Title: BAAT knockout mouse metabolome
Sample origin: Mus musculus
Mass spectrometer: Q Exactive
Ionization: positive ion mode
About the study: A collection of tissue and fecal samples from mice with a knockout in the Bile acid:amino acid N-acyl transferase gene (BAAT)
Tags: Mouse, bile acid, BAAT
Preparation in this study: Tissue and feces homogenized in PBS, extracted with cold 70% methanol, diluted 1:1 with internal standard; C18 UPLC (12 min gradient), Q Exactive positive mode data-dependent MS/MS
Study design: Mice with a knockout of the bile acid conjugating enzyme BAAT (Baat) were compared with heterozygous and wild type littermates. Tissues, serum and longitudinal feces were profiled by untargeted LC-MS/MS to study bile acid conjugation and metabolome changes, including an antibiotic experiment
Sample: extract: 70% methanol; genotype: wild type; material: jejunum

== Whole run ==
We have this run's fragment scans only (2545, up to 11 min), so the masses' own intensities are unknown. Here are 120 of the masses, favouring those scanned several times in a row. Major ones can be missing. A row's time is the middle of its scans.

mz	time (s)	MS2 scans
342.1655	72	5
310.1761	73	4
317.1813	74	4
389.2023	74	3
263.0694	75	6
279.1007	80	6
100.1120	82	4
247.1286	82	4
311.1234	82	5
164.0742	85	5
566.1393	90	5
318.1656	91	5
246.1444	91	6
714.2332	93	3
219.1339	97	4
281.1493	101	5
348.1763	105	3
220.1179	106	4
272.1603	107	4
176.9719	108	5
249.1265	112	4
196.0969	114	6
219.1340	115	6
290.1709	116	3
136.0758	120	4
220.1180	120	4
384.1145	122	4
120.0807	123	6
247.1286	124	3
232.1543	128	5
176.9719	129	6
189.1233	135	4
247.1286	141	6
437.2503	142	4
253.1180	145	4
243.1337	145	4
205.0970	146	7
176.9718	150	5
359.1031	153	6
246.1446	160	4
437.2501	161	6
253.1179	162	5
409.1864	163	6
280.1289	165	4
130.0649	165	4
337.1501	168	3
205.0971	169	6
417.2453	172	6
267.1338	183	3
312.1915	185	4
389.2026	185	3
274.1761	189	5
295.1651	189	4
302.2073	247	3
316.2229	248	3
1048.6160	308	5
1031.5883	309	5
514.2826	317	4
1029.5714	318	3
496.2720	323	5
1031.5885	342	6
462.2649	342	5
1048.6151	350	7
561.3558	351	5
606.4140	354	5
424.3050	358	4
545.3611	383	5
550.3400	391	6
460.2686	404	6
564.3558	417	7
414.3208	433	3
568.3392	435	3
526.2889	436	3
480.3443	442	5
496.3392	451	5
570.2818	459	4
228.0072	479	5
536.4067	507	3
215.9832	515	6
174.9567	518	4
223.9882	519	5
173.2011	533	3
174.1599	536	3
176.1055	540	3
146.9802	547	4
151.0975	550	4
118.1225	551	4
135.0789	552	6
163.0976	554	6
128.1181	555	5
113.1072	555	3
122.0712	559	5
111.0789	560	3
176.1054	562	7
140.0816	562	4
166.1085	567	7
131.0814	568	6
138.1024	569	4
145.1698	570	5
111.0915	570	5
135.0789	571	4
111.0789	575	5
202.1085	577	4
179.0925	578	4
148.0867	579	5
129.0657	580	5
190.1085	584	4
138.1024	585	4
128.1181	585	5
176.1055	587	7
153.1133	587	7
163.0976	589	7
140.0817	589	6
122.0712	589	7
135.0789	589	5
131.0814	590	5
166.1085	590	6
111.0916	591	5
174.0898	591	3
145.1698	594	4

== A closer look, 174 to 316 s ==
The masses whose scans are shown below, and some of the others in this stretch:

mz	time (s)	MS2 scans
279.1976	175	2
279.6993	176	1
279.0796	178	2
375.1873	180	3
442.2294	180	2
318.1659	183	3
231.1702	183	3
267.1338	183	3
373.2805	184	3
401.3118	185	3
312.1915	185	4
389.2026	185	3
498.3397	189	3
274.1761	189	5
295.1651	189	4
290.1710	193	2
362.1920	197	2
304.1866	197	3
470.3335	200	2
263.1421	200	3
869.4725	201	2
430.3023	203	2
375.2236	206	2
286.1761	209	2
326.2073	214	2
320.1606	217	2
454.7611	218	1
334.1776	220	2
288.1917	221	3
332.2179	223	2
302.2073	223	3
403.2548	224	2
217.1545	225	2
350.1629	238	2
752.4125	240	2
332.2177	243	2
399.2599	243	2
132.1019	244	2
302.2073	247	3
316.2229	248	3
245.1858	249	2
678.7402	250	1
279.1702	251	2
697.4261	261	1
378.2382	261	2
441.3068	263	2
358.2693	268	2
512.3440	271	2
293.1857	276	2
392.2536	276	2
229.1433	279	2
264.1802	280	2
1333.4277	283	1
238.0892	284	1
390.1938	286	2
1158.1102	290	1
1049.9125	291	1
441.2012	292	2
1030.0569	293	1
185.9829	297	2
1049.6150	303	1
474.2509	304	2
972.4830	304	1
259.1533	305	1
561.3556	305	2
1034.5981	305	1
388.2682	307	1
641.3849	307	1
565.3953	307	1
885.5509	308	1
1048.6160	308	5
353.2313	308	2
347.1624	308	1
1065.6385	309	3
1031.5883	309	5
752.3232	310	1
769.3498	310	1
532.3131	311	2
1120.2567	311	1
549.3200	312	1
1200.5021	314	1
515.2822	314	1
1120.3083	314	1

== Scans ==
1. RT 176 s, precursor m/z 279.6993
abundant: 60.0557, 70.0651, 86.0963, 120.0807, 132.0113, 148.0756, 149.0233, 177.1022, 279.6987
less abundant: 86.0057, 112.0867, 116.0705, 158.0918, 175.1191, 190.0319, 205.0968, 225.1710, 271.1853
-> Fragments with one fitting formula: 70.0651 C4H8N+. Commonly read as 70.0651 (proline immonium), though other structures fit.

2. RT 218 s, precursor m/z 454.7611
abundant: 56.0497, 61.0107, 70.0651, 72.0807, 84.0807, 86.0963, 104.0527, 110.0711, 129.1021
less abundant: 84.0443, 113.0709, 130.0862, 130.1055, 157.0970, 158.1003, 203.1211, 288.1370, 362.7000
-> Fragments with one fitting formula: 157.0970 C7H13N2O2+, 130.0862 C6H12NO2+, 129.1021 C6H13N2O+, 113.0709 C5H9N2O+, 110.0711 C5H8N3+, 86.0963 C5H12N+, 84.0807 C5H10N+, 84.0443 C4H6NO+, 72.0807 C4H10N+, 70.0651 C4H8N+, 56.0497 C3H6N+. Commonly read as 110.0711 (histidine immonium), 86.0963 (leucine or isoleucine immonium), 84.0807 (lysine or pipecolate immonium), though other structures fit.

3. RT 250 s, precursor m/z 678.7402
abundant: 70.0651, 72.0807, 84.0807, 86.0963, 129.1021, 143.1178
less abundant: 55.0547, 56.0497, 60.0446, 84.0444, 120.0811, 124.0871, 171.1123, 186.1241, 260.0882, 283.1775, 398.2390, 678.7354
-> Fragments with one fitting formula: 171.1123 C8H15N2O2+, 143.1178 C7H15N2O+, 129.1021 C6H13N2O+, 124.0871 C6H10N3+, 120.0811 C8H10N+, 86.0963 C5H12N+, 84.0807 C5H10N+, 84.0444 C4H6NO+, 72.0807 C4H10N+, 70.0651 C4H8N+, 60.0446 C2H6NO+, 56.0497 C3H6N+, 55.0547 C4H7+. Commonly read as 86.0963 (leucine or isoleucine immonium), 84.0807 (lysine or pipecolate immonium), 70.0651 (proline immonium), though other structures fit.

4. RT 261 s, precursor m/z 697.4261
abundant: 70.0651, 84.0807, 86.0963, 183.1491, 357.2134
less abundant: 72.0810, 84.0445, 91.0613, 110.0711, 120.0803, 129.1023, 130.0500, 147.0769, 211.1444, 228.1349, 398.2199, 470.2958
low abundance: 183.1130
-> Fragments with one fitting formula: 147.0769 C5H11N2O3+, 130.0500 C5H8NO3+, 129.1023 C6H13N2O+, 120.0803 C8H10N+, 110.0711 C5H8N3+, 86.0963 C5H12N+, 84.0807 C5H10N+, 84.0445 C4H6NO+, 72.0810 C4H10N+, 70.0651 C4H8N+. Commonly read as 110.0711 (histidine immonium), 86.0963 (leucine or isoleucine immonium), 84.0807 (lysine or pipecolate immonium), though other structures fit.

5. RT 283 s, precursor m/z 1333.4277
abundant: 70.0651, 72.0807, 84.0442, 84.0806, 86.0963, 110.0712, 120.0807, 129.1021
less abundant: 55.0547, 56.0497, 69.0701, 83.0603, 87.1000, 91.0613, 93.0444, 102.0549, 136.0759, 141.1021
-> Fragments with one fitting formula: 141.1021 C7H13N2O+, 136.0759 C8H10NO+, 129.1021 C6H13N2O+, 120.0807 C8H10N+, 110.0712 C5H8N3+, 102.0549 C4H8NO2+, 93.0444 C5H5N2+, 86.0963 C5H12N+, 84.0806 C5H10N+, 84.0442 C4H6NO+, 83.0603 C4H7N2+, 72.0807 C4H10N+, 70.0651 C4H8N+, 69.0701 C5H9+, 56.0497 C3H6N+, 55.0547 C4H7+. Commonly read as 136.0759 (tyrosine immonium), 120.0807 (phenylalanine immonium), 110.0712 (histidine immonium), though other structures fit.

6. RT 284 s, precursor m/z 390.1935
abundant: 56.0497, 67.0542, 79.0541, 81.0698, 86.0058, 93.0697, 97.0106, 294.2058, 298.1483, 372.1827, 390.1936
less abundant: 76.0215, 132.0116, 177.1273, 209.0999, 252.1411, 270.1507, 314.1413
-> Tentative composition C18H32NO6S+. A better scan would help confirm this. Confidence 0.82.
Assigned peaks:
56.0497: C3H6N+
67.0542: C5H7+
76.0215: C2H6NS+
79.0541: C6H7+
81.0698: C6H9+
86.0058: C3H4NS+
93.0697: C7H9+
97.0106: C5H5S+
132.0116: C4H6NO2S+
177.1273: C12H17O+
209.0999: C12H17OS+
252.1411: C14H22NOS+
294.2058: C17H28NO3+ (CH4O3S lost)
314.1413: C15H24NO4S+ (C3H8O2 lost)
372.1827: C18H30NO5S+ (H2O lost)
390.1936: C18H32NO6S+ precursor

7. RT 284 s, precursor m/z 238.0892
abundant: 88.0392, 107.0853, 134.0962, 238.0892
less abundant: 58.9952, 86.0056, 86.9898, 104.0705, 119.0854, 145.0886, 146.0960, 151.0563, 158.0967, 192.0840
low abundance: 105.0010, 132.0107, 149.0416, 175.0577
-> Tentatively 2-(3,4-dimethylphenyl)-1,3-thiazolidine-4-carboxylic acid, Cc1ccc(C2NC(C(=O)O)CS2)cc1C or a related isomer (C12H15NO2S, [M+H]+). Confidence 0.51.
Assigned peaks:
58.9952: C2H3S+
86.0056: C3H4NS+
86.9898: C3H3OS+
88.0392: C3H6NO2+
104.0705: C4H10NO2+
105.0010: C3H5O2S+
107.0853: C8H11+
119.0854: C9H11+
132.0107: C4H6NO2S+
134.0962: C9H12N+
145.0886: C10H11N+•
146.0960: C10H12N+ (C2H4O2S lost)
149.0416: C9H9S+ (C3H7NO2 lost)
158.0967: C11H12N+ (CH4O2S lost)
175.0577: C11H11S+ (CH5NO2 lost)
192.0840: C11H14NS+ (CH2O2 lost)
238.0892: C12H16NO2S+ precursor

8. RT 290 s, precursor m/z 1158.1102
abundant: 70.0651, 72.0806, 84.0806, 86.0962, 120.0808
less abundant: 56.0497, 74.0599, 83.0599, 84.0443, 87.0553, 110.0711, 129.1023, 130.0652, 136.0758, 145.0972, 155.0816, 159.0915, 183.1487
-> Fragments with one fitting formula: 159.0915 C10H11N2+, 155.0816 C7H11N2O2+, 145.0972 C6H13N2O2+, 136.0758 C8H10NO+, 130.0652 C9H8N+, 129.1023 C6H13N2O+, 120.0808 C8H10N+, 110.0711 C5H8N3+, 87.0553 C3H7N2O+, 86.0962 C5H12N+, 84.0806 C5H10N+, 84.0443 C4H6NO+, 83.0599 C4H7N2+, 74.0599 C3H8NO+, 72.0806 C4H10N+, 70.0651 C4H8N+, 56.0497 C3H6N+. Commonly read as 120.0808 (phenylalanine immonium), 110.0711 (histidine immonium), 86.0962 (leucine or isoleucine immonium), though other structures fit.

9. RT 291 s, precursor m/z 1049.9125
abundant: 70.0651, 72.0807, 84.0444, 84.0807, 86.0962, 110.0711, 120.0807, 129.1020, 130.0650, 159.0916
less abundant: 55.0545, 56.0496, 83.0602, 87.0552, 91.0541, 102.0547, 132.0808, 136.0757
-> Fragments with one fitting formula: 159.0916 C10H11N2+, 136.0757 C8H10NO+, 132.0808 C9H10N+, 130.0650 C9H8N+, 129.1020 C6H13N2O+, 120.0807 C8H10N+, 110.0711 C5H8N3+, 102.0547 C4H8NO2+, 91.0541 C7H7+, 87.0552 C3H7N2O+, 86.0962 C5H12N+, 84.0807 C5H10N+, 84.0444 C4H6NO+, 83.0602 C4H7N2+, 72.0807 C4H10N+, 70.0651 C4H8N+, 56.0496 C3H6N+, 55.0545 C4H7+. Commonly read as 159.0916 (tryptophan immonium), 136.0757 (tyrosine immonium), 130.0650 (indole methylene), though other structures fit.

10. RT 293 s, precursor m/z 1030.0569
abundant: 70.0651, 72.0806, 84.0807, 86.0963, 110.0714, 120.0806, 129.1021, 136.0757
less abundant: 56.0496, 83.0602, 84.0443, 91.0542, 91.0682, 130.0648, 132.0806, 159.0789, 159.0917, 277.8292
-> Fragments with one fitting formula: 159.0917 C10H11N2+, 136.0757 C8H10NO+, 132.0806 C9H10N+, 130.0648 C9H8N+, 129.1021 C6H13N2O+, 120.0806 C8H10N+, 110.0714 C5H8N3+, 91.0542 C7H7+, 86.0963 C5H12N+, 84.0807 C5H10N+, 84.0443 C4H6NO+, 83.0602 C4H7N2+, 72.0806 C4H10N+, 70.0651 C4H8N+, 56.0496 C3H6N+. Commonly read as 159.0917 (tryptophan immonium), 136.0757 (tyrosine immonium), 120.0806 (phenylalanine immonium), though other structures fit.

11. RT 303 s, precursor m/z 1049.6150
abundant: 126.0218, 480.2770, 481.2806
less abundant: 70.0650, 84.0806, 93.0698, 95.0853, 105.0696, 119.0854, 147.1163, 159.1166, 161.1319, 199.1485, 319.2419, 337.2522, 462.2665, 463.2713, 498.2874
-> Tentatively CC(CCC(=O)NCCS(C)(=O)=O)C1CCC2C3C(O)CC4CC(O)CCC4(C)C3CC(O)C12C or a related isomer (C27H47NO6S, [2M+Na]+). Another ion of the same compound would help confirm this. Confidence 0.51.
Assigned peaks:
70.0650: C4H8N+
84.0806: C5H10N+
93.0698: C7H9+
95.0853: C7H11+
105.0696: C8H9+
119.0854: C9H11+
126.0218: C2H8NO3S+
147.1163: C11H15+
159.1166: C12H15+
161.1319: C12H17+
199.1485: C15H19+

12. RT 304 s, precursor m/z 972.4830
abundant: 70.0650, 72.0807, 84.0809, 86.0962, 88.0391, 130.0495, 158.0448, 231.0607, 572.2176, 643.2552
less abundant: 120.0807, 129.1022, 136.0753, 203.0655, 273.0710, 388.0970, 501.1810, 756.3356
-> Fragments with one fitting formula: 158.0448 C6H8NO4+, 136.0753 C8H10NO+, 130.0495 C5H8NO3+, 129.1022 C6H13N2O+, 120.0807 C8H10N+, 88.0391 C3H6NO2+, 86.0962 C5H12N+, 84.0809 C5H10N+, 72.0807 C4H10N+, 70.0650 C4H8N+. Commonly read as 86.0962 (leucine or isoleucine immonium), 84.0809 (lysine or pipecolate immonium), 70.0650 (proline immonium), though other structures fit.

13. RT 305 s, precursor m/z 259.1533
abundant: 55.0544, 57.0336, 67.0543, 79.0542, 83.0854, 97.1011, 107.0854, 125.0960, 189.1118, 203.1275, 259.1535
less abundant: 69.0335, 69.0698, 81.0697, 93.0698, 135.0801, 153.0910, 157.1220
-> Ion C13H23O5+, likely [M+H]+ of C13H22O5; structure open. Confidence 0.87.
Assigned peaks:
55.0544: C4H7+
57.0336: C3H5O+
67.0543: C5H7+
69.0335: C4H5O+
69.0698: C5H9+
79.0542: C6H7+
81.0697: C6H9+
83.0854: C6H11+
93.0698: C7H9+
97.1011: C7H13+
107.0854: C8H11+
125.0960: C8H13O+
135.0801: C9H11O+
153.0910: C9H13O2+
157.1220: C9H17O2+
189.1118: C9H17O4+ (C4H6O lost)
203.1275: C10H19O4+ (C3H4O lost)
259.1535: C13H23O5+ precursor
Ranked candidates for C13H22O5 [M+H]+:
5% COC(=O)CCCCCCCC(=O)OCC1CO1 (in silico)
4% 9-[(3-methyloxiran-2-yl)methoxy]-9-oxononanoic acid, CC1OC1COC(=O)CCCCCCCC(=O)O
3% 10-(oxiran-2-ylmethoxy)-10-oxodecanoic acid, O=C(O)CCCCCCCCC(=O)OCC1CO1
88% other

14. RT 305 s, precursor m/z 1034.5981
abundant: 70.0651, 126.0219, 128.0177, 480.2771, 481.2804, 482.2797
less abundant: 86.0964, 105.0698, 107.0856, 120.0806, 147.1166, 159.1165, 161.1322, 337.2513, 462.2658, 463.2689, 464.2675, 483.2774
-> Tentative composition C46H92N5O16S2+. Another ion of the same compound would help confirm this. Confidence 0.61.
Assigned peaks:
70.0651: C4H8N+
86.0964: C5H12N+
105.0698: C8H9+
107.0856: C8H11+
120.0806: C8H10N+
126.0219: C2H8NO3S+
147.1166: C11H15+
159.1165: C12H15+
161.1322: C12H17+

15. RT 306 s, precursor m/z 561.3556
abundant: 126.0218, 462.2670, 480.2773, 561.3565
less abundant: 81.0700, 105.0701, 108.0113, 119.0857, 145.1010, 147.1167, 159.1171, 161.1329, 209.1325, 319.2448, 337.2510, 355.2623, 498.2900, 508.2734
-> Tentative composition C28H53N2O7S+. Confidence 0.60.
Assigned peaks:
81.0700: C6H9+
105.0701: C8H9+
108.0113: C2H6NO2S+
119.0857: C9H11+
126.0218: C2H8NO3S+
145.1010: C11H13+
147.1167: C11H15+
159.1171: C12H15+
161.1329: C12H17+
319.2448: C21H35S+
337.2510: C16H37N2O3S+
462.2670: C26H40NO4S+
480.2773: C26H42NO5S+
561.3565: C28H53N2O7S+ precursor

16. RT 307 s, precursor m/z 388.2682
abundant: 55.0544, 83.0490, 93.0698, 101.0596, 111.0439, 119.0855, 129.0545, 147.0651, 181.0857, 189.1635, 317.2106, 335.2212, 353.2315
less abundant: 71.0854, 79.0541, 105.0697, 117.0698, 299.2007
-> [M+NH4]+ of C20H34O6; best candidate, uncertain: 6-keto-PGF1a, CCCCCC(O)C=CC1C(O)CC(O)C1CC(=O)CCCCC(=O)O. Confidence 0.61.
Assigned peaks:
55.0544: C4H7+
71.0854: C5H11+
79.0541: C6H7+
83.0490: C5H7O+
93.0698: C7H9+
101.0596: C5H9O2+
105.0697: C8H9+
111.0439: C6H7O2+
117.0698: C9H9+
119.0855: C9H11+
129.0545: C6H9O3+
147.0651: C6H11O4+
181.0857: C10H13O3+
189.1635: C14H21+
299.2007: C20H27O2+
317.2106: C20H29O3+
335.2212: C20H31O4+ (2 H2O + NH3 lost)
353.2315: C20H33O5+ (H2O + NH3 lost)
Ranked candidates for C20H34O6 [M+NH4]+:
61% 6-keto-PGF1a, CCCCCC(O)C=CC1C(O)CC(O)C1CC(=O)CCCCC(=O)O
5% CCCCCC(O)C=CC1C(O)CC2OC(C(O)CCCC(=O)O)CC21
4% CCCCCC=CCC(O)C=CC(O)C1CC(O)C(CCCC(=O)O)O1
30% other

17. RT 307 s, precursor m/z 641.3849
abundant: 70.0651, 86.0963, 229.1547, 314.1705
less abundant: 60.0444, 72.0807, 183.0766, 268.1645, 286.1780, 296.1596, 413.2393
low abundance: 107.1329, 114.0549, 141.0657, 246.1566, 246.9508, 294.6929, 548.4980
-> Ion C30H53N6O9+, likely [M+H]+ of C30H52N6O9; structure open. Confidence 0.79.
Assigned peaks:
60.0444: C2H6NO+
70.0651: C4H8N+
72.0807: C4H10N+
86.0963: C5H12N+
114.0549: C5H8NO2+
141.0657: C6H9N2O2+
183.0766: C8H11N2O3+
229.1547: C11H21N2O3+
268.1645: C13H22N3O3+
296.1596: C14H22N3O4+
314.1705: C14H24N3O5+
413.2393: C19H33N4O6+

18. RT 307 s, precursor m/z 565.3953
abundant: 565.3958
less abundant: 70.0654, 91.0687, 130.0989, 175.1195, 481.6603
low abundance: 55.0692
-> Tentatively Arg-CA, CC(CCC(=O)NC(CCCNC(=N)N)C(=O)O)C1CCC2C3C(O)CC4CC(O)CCC4(C)C3CC(O)C12C or a related isomer (C30H52N4O6, [M+H]+). Confidence 0.69. Likely class: Steroids and steroid derivatives. A better scan would help confirm this.
Assigned peaks:
70.0654: C4H8N+
175.1195: C6H15N4O2+
565.3958: C30H53N4O6+ precursor

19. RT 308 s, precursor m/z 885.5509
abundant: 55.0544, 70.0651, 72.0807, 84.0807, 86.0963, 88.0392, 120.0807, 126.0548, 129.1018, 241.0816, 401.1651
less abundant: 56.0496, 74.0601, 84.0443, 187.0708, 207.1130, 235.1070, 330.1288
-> Fragments with one fitting formula: 129.1018 C6H13N2O+, 126.0548 C6H8NO2+, 120.0807 C8H10N+, 88.0392 C3H6NO2+, 86.0963 C5H12N+, 84.0807 C5H10N+, 84.0443 C4H6NO+, 74.0601 C3H8NO+, 72.0807 C4H10N+, 70.0651 C4H8N+, 56.0496 C3H6N+, 55.0544 C4H7+. Commonly read as 120.0807 (phenylalanine immonium), 86.0963 (leucine or isoleucine immonium), 84.0807 (lysine or pipecolate immonium), though other structures fit.

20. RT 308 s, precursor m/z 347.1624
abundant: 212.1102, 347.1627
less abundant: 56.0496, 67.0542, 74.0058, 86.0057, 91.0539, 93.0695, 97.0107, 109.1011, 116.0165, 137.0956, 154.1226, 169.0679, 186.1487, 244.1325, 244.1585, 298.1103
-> Candidate ion formulas, none certain: C15H27N2O5S+ 0.70. Top candidate: [M+H]+ of C15H26N2O5S. If C15H27N2O5S+: fragment formulas: 298.1103 C14H20NO4S+, 244.1325 C15H18NO2+, 212.1102 C11H18NOS+, 186.1487 C10H20NO2+, 169.0679 C9H13OS+, 154.1226 C9H16NO+, 137.0956 C9H13O+, 116.0165 C4H6NOS+, 109.1011 C8H13+, 97.0107 C5H5S+, 93.0695 C7H9+, 91.0539 C7H7+, 86.0057 C3H4NS+, 74.0058 C2H4NS+, 67.0542 C5H7+, 56.0496 C3H6N+.

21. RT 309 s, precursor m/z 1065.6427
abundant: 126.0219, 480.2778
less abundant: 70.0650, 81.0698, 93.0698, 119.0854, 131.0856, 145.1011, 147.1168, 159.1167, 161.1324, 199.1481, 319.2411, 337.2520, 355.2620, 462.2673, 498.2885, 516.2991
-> Fragments with one fitting formula: 161.1324 C12H17+, 159.1167 C12H15+, 147.1168 C11H15+, 145.1011 C11H13+, 131.0856 C10H11+, 119.0854 C9H11+, 93.0698 C7H9+, 81.0698 C6H9+, 70.0650 C4H8N+.

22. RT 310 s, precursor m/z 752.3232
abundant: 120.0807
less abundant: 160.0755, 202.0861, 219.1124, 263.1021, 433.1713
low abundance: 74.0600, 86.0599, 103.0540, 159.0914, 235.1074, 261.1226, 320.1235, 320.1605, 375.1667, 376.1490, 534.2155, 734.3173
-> Ion C36H46N7O11+, likely [M+H]+ of C36H45N7O11; structure open. Confidence 0.89.
Assigned peaks:
120.0807: C8H10N+
160.0755: C10H10NO+
202.0861: C12H12NO2+
219.1124: C12H15N2O2+
261.1226: C14H17N2O3+
263.1021: C13H15N2O4+
320.1235: C15H18N3O5+

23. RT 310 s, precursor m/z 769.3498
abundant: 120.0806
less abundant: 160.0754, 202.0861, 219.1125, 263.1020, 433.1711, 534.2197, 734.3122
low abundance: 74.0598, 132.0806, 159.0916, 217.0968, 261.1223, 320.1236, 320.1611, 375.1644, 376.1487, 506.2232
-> Comes out with scan 22, and together they fit one molecule, C36H45N7O11, as [M+H]+ there and [M+NH4]+ here. That would make the ion C36H49N8O11+.
Assigned peaks:
120.0806: C8H10N+
160.0754: C10H10NO+
202.0861: C12H12NO2+
219.1125: C12H15N2O2+
261.1223: C14H17N2O3+
263.1020: C13H15N2O4+
320.1236: C15H18N3O5+
534.2197: C24H32N5O9+
734.3122: C36H44N7O10+ (H2O + NH3 lost)

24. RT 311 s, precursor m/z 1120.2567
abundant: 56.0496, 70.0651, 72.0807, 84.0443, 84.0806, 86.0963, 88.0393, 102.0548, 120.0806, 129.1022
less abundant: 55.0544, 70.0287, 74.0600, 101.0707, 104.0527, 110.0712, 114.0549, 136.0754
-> Fragments with one fitting formula: 136.0754 C8H10NO+, 129.1022 C6H13N2O+, 120.0806 C8H10N+, 114.0549 C5H8NO2+, 110.0712 C5H8N3+, 102.0548 C4H8NO2+, 101.0707 C4H9N2O+, 88.0393 C3H6NO2+, 86.0963 C5H12N+, 84.0806 C5H10N+, 84.0443 C4H6NO+, 74.0600 C3H8NO+, 72.0807 C4H10N+, 70.0651 C4H8N+, 70.0287 C3H4NO+, 56.0496 C3H6N+, 55.0544 C4H7+. Commonly read as 136.0754 (tyrosine immonium), 120.0806 (phenylalanine immonium), 110.0712 (histidine immonium), though other structures fit.

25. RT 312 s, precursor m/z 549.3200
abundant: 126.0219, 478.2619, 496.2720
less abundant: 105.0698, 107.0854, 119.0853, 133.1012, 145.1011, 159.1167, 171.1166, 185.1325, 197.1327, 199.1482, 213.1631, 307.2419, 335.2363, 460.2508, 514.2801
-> Tentatively CC(CC(O)C(=O)NCCS(=O)(=O)O)C1CCC2C3C(O)CC4CC(O)CCC4(C)C3CC(O)C12C or a related isomer (C26H45NO8S, [M+NH4]+). Confidence 0.51.
Assigned peaks:
105.0698: C8H9+
107.0854: C8H11+
119.0853: C9H11+
126.0219: C2H8NO3S+
133.1012: C10H13+
145.1011: C11H13+
159.1167: C12H15+
171.1166: C13H15+
185.1325: C14H17+
197.1327: C15H17+
199.1482: C15H19+
213.1631: C16H21+
460.2508: C26H38NO4S+
478.2619: C26H40NO5S+
496.2720: C26H42NO6S+ (2 H2O + NH3 lost)
Ranked candidates for C26H45NO8S [M+NH4]+:
25% CC(CC(O)C(=O)NCCS(=O)(=O)O)C1CCC2C3C(O)CC4CC(O)CCC4(C)C3CC(O)C12C
7% CC(CC(O)C(=O)NCCS(=O)(=O)O)C1CC(O)C2C3C(O)CC4CC(O)CCC4(C)C3CCC12C
68% other

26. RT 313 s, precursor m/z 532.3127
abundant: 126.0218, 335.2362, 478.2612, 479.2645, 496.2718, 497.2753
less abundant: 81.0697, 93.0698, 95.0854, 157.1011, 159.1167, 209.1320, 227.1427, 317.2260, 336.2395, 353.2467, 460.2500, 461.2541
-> Ion C26H47N2O7S+, likely [M+NH4]+ of C26H43NO7S; structure open. Confidence 0.89. Likely class: Steroids and steroid derivatives. What was isolated is the M+1 isotope of that ion.

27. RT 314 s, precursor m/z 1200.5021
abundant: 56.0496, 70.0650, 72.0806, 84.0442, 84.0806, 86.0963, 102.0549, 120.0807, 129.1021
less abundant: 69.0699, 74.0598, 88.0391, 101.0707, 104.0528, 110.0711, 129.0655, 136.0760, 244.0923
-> Fragments with one fitting formula: 136.0760 C8H10NO+, 129.1021 C6H13N2O+, 129.0655 C5H9N2O2+, 120.0807 C8H10N+, 110.0711 C5H8N3+, 102.0549 C4H8NO2+, 101.0707 C4H9N2O+, 88.0391 C3H6NO2+, 86.0963 C5H12N+, 84.0806 C5H10N+, 84.0442 C4H6NO+, 74.0598 C3H8NO+, 72.0806 C4H10N+, 70.0650 C4H8N+, 69.0699 C5H9+, 56.0496 C3H6N+. Commonly read as 120.0807 (phenylalanine immonium), 110.0711 (histidine immonium), 86.0963 (leucine or isoleucine immonium), though other structures fit.

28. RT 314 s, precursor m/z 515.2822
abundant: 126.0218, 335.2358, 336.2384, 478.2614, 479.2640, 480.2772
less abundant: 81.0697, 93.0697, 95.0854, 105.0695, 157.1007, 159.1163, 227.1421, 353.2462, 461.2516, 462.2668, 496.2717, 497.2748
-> Mass differences fit 3 H2O to 461.2516. Fragments with one fitting formula: 159.1163 C12H15+, 157.1007 C12H13+, 105.0695 C8H9+, 95.0854 C7H11+, 93.0697 C7H9+, 81.0697 C6H9+.

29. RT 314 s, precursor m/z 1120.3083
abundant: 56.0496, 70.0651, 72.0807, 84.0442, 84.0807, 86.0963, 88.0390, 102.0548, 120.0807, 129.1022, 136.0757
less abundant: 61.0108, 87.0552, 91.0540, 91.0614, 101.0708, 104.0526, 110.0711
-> Fragments with one fitting formula: 136.0757 C8H10NO+, 129.1022 C6H13N2O+, 120.0807 C8H10N+, 110.0711 C5H8N3+, 102.0548 C4H8NO2+, 101.0708 C4H9N2O+, 91.0540 C7H7+, 88.0390 C3H6NO2+, 87.0552 C3H7N2O+, 86.0963 C5H12N+, 84.0807 C5H10N+, 84.0442 C4H6NO+, 72.0807 C4H10N+, 70.0651 C4H8N+, 56.0496 C3H6N+. Commonly read as 136.0757 (tyrosine immonium), 120.0807 (phenylalanine immonium), 110.0711 (histidine immonium), though other structures fit.

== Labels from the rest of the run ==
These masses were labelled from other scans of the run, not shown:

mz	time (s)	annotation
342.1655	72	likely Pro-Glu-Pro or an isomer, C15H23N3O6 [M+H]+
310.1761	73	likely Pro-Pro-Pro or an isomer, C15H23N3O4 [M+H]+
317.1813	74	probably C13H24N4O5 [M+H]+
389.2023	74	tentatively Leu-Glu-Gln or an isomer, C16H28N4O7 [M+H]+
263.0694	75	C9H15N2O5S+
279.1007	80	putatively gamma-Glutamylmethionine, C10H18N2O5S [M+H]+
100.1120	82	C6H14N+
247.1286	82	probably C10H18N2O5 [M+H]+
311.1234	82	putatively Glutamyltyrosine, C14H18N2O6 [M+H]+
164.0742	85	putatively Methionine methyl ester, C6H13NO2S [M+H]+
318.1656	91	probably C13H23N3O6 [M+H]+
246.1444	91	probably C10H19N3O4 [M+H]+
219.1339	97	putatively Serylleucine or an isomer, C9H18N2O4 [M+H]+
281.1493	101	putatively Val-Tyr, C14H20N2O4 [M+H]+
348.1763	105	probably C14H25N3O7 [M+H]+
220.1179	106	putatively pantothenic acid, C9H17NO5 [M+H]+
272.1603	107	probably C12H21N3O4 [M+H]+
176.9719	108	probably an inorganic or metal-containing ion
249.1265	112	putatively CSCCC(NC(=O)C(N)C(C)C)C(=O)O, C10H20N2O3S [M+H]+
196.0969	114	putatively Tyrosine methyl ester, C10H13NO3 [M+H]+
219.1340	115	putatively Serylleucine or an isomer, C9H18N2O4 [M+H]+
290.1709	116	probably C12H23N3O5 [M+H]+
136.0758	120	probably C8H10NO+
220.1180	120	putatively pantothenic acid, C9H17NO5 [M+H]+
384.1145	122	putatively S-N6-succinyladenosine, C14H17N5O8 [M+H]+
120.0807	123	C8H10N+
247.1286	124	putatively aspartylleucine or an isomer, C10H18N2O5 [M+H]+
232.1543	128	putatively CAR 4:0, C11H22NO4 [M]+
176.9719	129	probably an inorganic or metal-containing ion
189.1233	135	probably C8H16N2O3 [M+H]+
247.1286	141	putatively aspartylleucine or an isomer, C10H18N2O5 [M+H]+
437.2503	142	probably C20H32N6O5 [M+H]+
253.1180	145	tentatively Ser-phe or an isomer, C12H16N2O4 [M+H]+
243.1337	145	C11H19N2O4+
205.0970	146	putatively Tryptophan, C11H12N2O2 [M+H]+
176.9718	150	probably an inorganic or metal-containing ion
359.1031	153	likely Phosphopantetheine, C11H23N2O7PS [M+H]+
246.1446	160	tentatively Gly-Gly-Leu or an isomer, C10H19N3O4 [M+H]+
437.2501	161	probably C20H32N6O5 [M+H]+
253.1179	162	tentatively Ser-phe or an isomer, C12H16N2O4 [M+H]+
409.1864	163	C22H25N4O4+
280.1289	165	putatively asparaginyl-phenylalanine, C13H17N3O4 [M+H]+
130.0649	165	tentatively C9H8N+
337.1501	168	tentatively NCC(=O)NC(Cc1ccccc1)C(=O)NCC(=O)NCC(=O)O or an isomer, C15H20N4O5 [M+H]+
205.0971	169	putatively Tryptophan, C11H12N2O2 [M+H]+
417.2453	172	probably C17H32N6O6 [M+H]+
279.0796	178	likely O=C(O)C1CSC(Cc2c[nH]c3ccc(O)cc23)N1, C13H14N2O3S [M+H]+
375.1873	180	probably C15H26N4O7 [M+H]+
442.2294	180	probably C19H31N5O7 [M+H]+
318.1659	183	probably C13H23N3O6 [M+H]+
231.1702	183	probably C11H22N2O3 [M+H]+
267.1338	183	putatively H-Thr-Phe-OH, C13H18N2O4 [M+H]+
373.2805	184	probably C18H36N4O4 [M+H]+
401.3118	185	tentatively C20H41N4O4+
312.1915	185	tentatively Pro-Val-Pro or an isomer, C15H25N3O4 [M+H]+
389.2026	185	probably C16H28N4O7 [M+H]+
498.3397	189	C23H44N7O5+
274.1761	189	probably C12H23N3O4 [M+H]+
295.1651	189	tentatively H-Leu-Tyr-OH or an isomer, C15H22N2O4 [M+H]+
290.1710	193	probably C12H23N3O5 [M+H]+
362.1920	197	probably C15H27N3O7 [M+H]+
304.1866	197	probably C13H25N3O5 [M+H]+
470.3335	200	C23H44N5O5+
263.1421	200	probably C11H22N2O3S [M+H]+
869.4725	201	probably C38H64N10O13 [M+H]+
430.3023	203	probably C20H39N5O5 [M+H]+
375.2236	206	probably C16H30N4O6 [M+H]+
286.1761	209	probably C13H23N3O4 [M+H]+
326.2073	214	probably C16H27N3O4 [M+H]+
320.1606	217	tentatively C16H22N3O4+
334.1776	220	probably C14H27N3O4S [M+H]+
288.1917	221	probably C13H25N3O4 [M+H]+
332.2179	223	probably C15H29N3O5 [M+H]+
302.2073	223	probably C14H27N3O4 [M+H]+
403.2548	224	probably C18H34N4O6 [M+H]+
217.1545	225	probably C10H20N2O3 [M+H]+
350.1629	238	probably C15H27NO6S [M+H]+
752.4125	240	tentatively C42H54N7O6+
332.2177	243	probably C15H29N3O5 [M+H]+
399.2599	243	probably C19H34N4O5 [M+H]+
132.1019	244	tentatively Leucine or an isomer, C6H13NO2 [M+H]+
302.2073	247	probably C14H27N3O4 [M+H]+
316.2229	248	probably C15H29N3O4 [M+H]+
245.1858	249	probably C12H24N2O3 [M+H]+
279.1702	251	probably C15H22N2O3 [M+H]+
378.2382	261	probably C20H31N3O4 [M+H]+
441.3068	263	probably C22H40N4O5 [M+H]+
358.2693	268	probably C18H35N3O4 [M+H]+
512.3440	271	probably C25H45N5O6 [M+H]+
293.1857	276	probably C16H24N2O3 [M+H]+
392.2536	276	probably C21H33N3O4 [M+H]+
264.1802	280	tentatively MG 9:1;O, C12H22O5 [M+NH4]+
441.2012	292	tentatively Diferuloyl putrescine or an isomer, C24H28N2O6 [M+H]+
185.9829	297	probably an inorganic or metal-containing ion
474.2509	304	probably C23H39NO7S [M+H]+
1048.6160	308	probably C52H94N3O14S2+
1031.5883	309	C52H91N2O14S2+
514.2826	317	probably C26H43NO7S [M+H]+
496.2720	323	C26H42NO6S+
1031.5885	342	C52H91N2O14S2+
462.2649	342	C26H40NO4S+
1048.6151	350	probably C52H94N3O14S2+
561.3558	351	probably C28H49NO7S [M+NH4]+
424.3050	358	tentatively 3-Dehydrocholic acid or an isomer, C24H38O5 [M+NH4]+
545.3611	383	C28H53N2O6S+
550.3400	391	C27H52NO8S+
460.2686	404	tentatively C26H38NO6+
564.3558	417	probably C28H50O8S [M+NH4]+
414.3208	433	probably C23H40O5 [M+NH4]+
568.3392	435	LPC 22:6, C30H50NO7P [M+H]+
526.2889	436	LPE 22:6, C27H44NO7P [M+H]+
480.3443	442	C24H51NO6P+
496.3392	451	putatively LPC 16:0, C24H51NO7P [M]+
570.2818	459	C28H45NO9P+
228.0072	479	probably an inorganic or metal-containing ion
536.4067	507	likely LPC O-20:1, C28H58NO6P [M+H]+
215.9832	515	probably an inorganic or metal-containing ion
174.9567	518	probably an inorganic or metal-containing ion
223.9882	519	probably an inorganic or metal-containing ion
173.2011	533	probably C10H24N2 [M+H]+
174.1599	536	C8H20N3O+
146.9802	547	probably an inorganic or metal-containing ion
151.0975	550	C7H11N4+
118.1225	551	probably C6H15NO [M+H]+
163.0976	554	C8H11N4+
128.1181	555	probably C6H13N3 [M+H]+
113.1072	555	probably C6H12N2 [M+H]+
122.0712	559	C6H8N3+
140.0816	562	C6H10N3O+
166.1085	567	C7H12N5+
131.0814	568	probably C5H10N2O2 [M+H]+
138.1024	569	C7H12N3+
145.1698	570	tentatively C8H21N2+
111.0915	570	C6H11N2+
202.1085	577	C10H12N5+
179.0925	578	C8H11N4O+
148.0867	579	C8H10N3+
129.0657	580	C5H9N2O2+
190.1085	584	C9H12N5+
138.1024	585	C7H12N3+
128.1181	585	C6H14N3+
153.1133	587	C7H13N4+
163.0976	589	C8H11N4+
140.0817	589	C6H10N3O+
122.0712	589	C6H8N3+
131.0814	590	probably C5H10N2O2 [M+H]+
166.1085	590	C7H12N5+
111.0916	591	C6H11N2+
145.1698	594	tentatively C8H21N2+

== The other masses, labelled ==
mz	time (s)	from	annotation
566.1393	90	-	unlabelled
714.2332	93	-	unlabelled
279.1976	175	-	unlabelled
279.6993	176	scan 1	unlabelled
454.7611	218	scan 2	unlabelled
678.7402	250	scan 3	unlabelled
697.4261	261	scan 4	unlabelled
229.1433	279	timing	probably [M+H-H2O]+ of the molecule that gives 264.1802 (tentatively MG 9:1;O)
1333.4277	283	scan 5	unlabelled
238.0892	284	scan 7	tentatively 2-(3,4-dimethylphenyl)-1,3-thiazolidine-4-carboxylic acid or an isomer, C12H15NO2S [M+H]+
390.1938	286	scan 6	tentatively C18H32NO6S+
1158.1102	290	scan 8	unlabelled
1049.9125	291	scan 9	unlabelled
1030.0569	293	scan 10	unlabelled
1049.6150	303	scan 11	tentatively CC(CCC(=O)NCCS(C)(=O)=O)C1CCC2C3C(O)CC4CC(O)CCC4(C)C3CC(O)C12C or an isomer, C27H47NO6S [2M+Na]+
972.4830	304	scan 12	unlabelled
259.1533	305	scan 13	probably C13H22O5 [M+H]+
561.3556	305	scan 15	tentatively C28H53N2O7S+
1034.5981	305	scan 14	tentatively C46H92N5O16S2+
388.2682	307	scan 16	tentatively 6-keto-PGF1a, C20H34O6 [M+NH4]+
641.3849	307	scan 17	probably C30H52N6O9 [M+H]+
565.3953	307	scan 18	tentatively Arg-CA or an isomer, C30H52N4O6 [M+H]+
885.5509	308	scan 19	unlabelled
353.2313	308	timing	probably [M+H-H2O]+ of the molecule that gives 388.2682 (tentatively 6-keto-PGF1a)
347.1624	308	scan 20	unlabelled
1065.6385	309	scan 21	unlabelled
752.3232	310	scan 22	probably C36H45N7O11 [M+H]+
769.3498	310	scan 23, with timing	probably [M+NH4]+ of the molecule that gives 752.3232 (C36H45N7O11)
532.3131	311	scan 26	perhaps an isotope peak of C26H47N2O7S+
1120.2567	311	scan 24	unlabelled
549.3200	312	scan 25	tentatively CC(CC(O)C(=O)NCCS(=O)(=O)O)C1CCC2C3C(O)CC4CC(O)CCC4(C)C3CC(O)C12C or an isomer, C26H45NO8S [M+NH4]+
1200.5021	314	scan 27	unlabelled
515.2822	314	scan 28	unlabelled
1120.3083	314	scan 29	unlabelled
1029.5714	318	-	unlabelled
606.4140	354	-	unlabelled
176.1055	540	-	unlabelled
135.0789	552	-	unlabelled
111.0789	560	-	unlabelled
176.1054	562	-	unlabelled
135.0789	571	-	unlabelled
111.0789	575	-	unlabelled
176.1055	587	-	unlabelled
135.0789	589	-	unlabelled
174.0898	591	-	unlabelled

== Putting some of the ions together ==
- At 280 s, 2 masses probably come from one molecule, tentatively MG 9:1;O (C12H22O5): 264.1802 [M+NH4]+ and 229.1433 [M+H-H2O]+.
- At 307 s, 2 masses probably come from one molecule, tentatively 6-keto-PGF1a (C20H34O6): 388.2682 [M+NH4]+ and 353.2313 [M+H-H2O]+.
- At 310 s, 2 masses probably come from one molecule, C36H45N7O11: 752.3232 [M+H]+ and 769.3498 [M+NH4]+.